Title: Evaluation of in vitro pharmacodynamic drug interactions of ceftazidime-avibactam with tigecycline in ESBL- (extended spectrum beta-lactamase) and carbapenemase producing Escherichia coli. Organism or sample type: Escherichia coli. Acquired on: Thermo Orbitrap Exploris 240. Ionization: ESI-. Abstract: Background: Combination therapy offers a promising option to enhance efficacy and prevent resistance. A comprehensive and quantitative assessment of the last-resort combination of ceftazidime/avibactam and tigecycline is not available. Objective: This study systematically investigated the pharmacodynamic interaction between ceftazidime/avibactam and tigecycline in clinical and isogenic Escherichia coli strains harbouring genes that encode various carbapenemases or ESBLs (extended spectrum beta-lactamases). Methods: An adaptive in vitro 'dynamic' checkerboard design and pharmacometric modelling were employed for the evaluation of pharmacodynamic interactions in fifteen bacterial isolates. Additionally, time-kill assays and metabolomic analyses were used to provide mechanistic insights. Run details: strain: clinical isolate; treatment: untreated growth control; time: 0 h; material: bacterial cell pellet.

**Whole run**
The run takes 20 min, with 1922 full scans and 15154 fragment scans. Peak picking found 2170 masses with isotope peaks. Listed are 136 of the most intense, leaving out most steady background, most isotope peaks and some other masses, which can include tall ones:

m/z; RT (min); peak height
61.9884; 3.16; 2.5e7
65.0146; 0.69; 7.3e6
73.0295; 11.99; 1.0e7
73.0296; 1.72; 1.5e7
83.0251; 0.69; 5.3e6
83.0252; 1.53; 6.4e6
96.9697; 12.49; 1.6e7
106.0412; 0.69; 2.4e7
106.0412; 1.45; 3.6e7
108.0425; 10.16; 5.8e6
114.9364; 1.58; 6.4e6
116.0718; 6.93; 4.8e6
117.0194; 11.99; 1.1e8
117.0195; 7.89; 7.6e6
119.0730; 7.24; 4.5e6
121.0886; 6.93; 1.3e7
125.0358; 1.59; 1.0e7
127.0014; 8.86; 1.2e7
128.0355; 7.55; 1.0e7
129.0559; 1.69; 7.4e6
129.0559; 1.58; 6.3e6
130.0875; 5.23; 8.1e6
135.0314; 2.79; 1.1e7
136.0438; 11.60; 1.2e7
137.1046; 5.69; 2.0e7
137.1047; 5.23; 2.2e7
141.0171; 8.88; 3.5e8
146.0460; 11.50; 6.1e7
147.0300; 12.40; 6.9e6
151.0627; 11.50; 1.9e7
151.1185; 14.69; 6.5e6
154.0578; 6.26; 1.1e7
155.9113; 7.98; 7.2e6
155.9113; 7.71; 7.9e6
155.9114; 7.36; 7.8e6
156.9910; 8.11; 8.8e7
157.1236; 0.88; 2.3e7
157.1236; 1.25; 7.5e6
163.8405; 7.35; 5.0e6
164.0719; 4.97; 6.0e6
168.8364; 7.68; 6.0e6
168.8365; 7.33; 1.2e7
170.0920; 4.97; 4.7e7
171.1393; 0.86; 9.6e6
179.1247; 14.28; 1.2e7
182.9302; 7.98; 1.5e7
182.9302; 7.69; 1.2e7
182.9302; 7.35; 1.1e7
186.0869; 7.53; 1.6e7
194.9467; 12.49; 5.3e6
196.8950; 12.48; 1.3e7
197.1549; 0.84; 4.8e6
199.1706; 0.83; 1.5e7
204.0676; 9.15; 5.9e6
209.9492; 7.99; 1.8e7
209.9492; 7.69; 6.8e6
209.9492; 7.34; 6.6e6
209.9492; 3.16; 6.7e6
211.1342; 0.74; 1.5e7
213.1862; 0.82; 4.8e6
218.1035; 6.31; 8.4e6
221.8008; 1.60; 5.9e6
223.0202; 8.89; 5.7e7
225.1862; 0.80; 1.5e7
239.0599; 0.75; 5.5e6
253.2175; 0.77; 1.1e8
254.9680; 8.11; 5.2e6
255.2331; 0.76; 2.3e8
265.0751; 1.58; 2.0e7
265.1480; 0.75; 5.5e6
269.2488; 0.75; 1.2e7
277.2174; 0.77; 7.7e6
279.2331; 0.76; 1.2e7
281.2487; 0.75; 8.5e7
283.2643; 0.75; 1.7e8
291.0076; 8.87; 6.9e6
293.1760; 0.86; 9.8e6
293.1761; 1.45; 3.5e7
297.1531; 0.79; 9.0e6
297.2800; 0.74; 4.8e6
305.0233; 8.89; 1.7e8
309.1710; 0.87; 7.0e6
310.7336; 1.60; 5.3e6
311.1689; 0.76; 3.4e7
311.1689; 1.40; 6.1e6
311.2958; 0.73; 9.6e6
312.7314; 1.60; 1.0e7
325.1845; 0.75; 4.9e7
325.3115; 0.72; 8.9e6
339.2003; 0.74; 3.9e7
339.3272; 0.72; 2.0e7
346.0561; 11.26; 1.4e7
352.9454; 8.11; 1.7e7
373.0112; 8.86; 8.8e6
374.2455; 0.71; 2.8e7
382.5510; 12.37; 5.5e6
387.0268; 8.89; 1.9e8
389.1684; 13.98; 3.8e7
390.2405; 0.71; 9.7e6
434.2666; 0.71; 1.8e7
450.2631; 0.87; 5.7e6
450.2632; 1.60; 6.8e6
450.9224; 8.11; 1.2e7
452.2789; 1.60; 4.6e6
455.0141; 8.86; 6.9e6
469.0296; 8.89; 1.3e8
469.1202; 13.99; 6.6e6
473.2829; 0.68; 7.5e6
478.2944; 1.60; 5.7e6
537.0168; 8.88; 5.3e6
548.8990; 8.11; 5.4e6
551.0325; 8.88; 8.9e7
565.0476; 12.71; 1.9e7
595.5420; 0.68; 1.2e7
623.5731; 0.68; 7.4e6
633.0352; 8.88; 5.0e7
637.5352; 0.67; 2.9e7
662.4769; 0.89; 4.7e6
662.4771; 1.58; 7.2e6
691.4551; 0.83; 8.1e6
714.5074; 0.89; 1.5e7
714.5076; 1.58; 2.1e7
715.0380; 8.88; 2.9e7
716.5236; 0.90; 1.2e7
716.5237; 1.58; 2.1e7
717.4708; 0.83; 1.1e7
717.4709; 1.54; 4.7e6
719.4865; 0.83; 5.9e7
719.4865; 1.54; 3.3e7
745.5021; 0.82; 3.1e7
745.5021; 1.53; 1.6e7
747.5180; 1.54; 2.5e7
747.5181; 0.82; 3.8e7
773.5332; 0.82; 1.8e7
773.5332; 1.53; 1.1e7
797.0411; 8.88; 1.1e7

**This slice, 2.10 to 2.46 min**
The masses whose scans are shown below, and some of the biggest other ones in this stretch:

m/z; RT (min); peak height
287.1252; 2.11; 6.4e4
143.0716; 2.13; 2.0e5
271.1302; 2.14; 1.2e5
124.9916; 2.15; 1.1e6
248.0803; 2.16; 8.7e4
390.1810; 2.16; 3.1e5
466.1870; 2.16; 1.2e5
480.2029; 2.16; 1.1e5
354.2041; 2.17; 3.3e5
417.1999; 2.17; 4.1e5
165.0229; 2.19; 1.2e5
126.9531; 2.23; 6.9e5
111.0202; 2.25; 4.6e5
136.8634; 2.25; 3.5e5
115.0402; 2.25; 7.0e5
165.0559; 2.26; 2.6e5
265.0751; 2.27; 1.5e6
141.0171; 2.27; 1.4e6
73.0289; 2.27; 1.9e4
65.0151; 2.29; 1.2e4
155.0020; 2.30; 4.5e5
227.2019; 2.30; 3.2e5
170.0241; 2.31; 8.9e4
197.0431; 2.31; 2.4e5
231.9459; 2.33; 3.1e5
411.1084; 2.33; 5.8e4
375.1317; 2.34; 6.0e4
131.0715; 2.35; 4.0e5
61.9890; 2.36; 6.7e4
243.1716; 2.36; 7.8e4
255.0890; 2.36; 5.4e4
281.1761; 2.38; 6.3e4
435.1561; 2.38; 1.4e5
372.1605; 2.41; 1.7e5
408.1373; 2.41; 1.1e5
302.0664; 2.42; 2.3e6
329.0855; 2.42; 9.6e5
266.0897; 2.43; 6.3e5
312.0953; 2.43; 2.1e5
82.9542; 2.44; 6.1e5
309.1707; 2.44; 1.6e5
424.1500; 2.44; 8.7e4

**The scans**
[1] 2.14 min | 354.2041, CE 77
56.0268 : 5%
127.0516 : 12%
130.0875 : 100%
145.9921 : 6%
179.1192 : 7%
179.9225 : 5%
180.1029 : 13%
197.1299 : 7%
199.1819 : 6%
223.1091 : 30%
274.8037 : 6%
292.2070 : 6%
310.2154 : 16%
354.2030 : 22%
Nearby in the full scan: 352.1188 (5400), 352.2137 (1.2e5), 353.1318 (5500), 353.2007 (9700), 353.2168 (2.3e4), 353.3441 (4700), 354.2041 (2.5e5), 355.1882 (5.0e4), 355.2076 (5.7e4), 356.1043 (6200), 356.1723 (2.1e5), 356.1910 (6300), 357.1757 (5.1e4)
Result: Composition C17H28N3O5-; not identified further. Confidence 1.00.
Peak assignments:
- 127.0516 C5H7N2O2-
- 130.0875 C6H12NO2-
- 179.1192 C10H15N2O-
- 180.1029 C10H14NO2-
- 197.1299 C10H17N2O2-
- 199.1819 C11H23N2O-
- 223.1091 C11H15N2O3-
- 354.2030 C17H28N3O5- (precursor)

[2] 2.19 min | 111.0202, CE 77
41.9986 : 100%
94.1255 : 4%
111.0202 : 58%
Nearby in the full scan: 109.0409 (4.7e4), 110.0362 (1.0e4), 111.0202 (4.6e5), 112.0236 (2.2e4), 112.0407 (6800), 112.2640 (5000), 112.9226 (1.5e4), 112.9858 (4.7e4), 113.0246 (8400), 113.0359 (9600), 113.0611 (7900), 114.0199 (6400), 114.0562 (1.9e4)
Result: Composition C4H3N2O2-; not identified further. Confidence 1.00.
Peak assignments:
- 41.9986 CNO- loss of C3H3NO
- 111.0202 C4H3N2O2- (precursor)

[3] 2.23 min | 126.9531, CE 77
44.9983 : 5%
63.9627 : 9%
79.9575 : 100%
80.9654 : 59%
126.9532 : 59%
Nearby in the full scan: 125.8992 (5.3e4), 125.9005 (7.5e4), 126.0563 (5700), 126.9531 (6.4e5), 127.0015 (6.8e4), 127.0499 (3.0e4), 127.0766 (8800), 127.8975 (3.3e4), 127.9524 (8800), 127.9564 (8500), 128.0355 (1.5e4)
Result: Likely formula CH4O3S2 ([M-H]-, ion CH3O3S2-). Confidence 0.99.
Peak assignments:
- 44.9983 CHO2- loss of H2OS2
- 80.9654 HO3S- loss of CH2S
- 126.9532 CH3O3S2- (precursor)
Ranked candidates for CH4O3S2 [M-H]-:
- sulfanylmethanesulfonic acid, O=S(=O)(O)CS (38%)
- sulfosulfanylmethane, CSS(=O)(=O)O (37%)
- other (25%)

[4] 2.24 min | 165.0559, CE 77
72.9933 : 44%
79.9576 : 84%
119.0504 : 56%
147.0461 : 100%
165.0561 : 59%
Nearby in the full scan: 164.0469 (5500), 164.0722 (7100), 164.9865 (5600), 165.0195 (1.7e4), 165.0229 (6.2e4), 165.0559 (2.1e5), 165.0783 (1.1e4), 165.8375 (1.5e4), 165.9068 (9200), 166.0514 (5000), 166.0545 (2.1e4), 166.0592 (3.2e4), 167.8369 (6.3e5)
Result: Composition C9H9O3-; not identified further. Confidence 1.00. Likely class: Phenylpropanoic acids.
Peak assignments:
- 72.9933 C2HO3- loss of C7H8
- 119.0504 C8H7O- loss of CH2O2
- 147.0461 C9H7O2- loss of H2O
- 165.0561 C9H9O3- (precursor)

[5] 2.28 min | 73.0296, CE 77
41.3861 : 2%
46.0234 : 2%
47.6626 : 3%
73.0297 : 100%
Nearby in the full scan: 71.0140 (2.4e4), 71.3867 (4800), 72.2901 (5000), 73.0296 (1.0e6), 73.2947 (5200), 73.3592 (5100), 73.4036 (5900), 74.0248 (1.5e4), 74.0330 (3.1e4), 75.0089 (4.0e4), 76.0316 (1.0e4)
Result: Composition C3H5O2-; not identified further. A better scan would help confirm this.

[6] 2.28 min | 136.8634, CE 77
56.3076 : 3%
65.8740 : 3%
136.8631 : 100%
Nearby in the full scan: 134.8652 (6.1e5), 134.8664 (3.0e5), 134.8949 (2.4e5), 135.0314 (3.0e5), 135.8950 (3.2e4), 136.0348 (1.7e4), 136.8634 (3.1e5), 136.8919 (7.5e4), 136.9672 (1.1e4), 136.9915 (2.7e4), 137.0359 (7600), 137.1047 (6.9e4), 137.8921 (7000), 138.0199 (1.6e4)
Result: Reads as inorganic or metal-containing ion. A better scan would help confirm this. Confidence 0.78.

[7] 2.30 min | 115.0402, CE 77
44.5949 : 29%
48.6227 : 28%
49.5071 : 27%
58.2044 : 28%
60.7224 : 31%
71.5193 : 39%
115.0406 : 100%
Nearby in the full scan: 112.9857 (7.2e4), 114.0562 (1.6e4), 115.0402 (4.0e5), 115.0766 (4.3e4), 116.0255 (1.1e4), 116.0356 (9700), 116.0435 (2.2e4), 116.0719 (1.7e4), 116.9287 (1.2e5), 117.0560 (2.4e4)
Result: Composition C5H7O3-; not identified further. A better scan would help confirm this. Much of the strong signal is not assigned to this ion.

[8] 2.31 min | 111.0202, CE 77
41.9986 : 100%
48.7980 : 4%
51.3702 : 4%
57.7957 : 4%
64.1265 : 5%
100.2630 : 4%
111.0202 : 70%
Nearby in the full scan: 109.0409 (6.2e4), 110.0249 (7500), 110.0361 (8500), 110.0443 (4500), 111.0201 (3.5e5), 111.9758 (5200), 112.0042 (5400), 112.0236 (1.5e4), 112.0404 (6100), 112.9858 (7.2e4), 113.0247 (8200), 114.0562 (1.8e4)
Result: Composition C4H3N2O2-; not identified further. A better scan would help confirm this. Confidence 0.98.
Peak assignments:
- 41.9986 CNO- loss of C3H3NO
- 111.0202 C4H3N2O2- (precursor)

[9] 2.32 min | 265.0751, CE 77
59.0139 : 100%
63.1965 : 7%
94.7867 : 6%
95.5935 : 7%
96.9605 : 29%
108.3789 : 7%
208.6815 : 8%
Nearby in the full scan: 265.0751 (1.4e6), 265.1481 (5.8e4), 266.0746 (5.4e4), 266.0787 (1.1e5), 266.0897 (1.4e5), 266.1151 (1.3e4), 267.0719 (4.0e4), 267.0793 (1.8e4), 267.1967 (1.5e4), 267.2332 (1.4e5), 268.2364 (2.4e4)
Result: Tentative composition C10H17O6S-. A better scan would help confirm this. Confidence 0.89.
Peak assignments:
- 59.0139 C2H3O2-
- 96.9605 HO4S-

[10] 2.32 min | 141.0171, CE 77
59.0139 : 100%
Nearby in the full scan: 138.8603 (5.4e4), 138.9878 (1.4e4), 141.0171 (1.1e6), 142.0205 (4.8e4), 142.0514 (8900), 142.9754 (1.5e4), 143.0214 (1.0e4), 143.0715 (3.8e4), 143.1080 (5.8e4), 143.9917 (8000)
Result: Tentative composition C4H6NaO4-. Another ion of the same compound would help confirm this. Confidence 0.86.
Peak assignments:
- 59.0139 C2H3O2- loss of C2H3NaO2

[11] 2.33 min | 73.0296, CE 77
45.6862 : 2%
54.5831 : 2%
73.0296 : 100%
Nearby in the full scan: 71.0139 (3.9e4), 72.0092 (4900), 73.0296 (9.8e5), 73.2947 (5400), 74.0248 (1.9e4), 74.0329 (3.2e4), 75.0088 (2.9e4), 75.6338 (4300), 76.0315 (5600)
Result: Composition C3H5O2-; not identified further. A better scan would help confirm this.

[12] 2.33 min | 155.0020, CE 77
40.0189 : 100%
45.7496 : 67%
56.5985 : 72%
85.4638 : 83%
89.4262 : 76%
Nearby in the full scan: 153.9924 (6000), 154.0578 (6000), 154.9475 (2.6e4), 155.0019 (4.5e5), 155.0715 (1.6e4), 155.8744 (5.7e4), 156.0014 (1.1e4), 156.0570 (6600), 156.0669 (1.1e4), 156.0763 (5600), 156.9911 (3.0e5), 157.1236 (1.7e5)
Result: Tentative composition C3H7O5S-. A better scan would help confirm this. Much of the strong signal is not assigned to this ion.

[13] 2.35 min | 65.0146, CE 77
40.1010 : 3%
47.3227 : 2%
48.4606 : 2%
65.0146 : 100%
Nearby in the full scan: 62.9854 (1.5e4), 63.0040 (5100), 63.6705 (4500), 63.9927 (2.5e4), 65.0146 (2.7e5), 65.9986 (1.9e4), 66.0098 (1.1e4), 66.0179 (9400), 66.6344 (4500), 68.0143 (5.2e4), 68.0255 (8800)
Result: Composition C3HN2-; not identified further. A better scan would help confirm this.

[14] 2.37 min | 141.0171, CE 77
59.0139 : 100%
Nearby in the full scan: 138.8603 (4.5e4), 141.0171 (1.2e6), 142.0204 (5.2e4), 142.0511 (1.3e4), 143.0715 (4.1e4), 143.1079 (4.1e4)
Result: Tentative composition C4H6NaO4-. Another ion of the same compound would help confirm this. Confidence 0.86.
Peak assignments:
- 59.0139 C2H3O2- loss of C2H3NaO2

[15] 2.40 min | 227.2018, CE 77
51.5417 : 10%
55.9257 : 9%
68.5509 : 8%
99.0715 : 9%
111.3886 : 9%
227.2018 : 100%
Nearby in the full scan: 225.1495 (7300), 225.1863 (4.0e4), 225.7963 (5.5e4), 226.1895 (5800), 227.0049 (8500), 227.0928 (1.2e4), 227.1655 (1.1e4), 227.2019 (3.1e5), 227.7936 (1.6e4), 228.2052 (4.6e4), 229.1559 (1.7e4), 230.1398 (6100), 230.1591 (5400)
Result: Composition C14H27O2-; not identified further. A better scan would help confirm this.

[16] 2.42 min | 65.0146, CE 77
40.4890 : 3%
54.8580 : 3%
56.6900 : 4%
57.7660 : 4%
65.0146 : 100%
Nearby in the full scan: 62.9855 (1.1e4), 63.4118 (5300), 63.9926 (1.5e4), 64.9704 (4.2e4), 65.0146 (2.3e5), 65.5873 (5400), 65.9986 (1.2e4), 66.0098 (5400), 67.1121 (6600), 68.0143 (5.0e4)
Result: Composition C3HN2-; not identified further. A better scan would help confirm this.

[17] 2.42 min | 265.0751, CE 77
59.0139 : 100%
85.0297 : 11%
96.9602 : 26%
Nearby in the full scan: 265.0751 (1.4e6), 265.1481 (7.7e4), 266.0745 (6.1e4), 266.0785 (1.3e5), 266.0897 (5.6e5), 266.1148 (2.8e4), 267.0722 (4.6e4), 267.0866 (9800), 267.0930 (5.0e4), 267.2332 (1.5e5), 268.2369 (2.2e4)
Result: Tentative composition C10H17O6S-. A better scan would help confirm this. Confidence 0.90.
Peak assignments:
- 59.0139 C2H3O2-
- 85.0297 C4H5O2-
- 96.9602 HO4S-

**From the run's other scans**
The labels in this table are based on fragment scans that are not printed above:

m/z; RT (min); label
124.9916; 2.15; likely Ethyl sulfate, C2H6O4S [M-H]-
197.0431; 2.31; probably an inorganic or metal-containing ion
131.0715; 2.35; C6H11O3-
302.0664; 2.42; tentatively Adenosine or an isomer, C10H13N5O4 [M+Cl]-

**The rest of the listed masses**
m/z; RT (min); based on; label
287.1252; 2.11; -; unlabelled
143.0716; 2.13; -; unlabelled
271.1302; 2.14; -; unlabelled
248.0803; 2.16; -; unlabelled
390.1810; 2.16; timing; probably [M+Cl]- of the molecule that gives 354.2041 (C17H29N3O5)
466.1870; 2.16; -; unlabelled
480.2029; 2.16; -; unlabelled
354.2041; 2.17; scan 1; C17H28N3O5-, which with 390.1810 and 417.1999 fits [M-H]- of C17H29N3O5
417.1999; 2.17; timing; probably [M+NO3]- of the molecule that gives 354.2041 (C17H29N3O5)
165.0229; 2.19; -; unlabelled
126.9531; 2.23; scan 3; probably CH4O3S2 [M-H]-
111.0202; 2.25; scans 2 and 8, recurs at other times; C4H3N2O2- (perhaps background, or a peak's tail)
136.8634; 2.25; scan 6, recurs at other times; probably an inorganic or metal-containing ion (perhaps background, or a peak's tail)
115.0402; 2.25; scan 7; probably C5H7O3- (the spectrum may be mixed)
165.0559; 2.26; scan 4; C9H9O3-
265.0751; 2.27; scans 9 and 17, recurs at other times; tentatively C10H17O6S- (perhaps background, or a peak's tail)
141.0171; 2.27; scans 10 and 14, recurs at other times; tentatively C4H6NaO4- (perhaps background, or a peak's tail)
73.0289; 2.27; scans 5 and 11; probably C3H5O2-
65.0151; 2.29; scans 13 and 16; probably C3HN2-
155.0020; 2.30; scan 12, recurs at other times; tentatively C3H7O5S- (the spectrum may be mixed) (perhaps background, or a peak's tail)
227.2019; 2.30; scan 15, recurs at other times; probably C14H27O2- (perhaps background, or a peak's tail)
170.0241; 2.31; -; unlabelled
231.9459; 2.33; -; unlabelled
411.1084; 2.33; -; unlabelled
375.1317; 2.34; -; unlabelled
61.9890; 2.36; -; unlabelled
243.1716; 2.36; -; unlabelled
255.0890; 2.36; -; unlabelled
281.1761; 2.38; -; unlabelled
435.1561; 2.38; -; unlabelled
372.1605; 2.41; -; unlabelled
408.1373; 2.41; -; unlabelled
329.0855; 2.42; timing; probably [M+NO3]- of the molecule that gives 302.0664 (tentatively Adenosine or an isomer)
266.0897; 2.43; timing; probably [M-H]- of the molecule that gives 302.0664 (tentatively Adenosine or an isomer)
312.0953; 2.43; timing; probably [M+HCOO]- of the molecule that gives 302.0664 (tentatively Adenosine or an isomer)
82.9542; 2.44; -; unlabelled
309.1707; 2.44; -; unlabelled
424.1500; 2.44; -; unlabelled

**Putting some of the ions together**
- At 2.17 min, 3 masses probably come from one molecule, C17H29N3O5: 354.2041 [M-H]-, 390.1810 [M+Cl]- and 417.1999 [M+NO3]-.
- At 2.42 min, 4 masses probably come from one molecule, tentatively Adenosine or an isomer (C10H13N5O4): 302.0664 [M+Cl]-, 266.0897 [M-H]-, 312.0953 [M+HCOO]- and 329.0855 [M+NO3]-.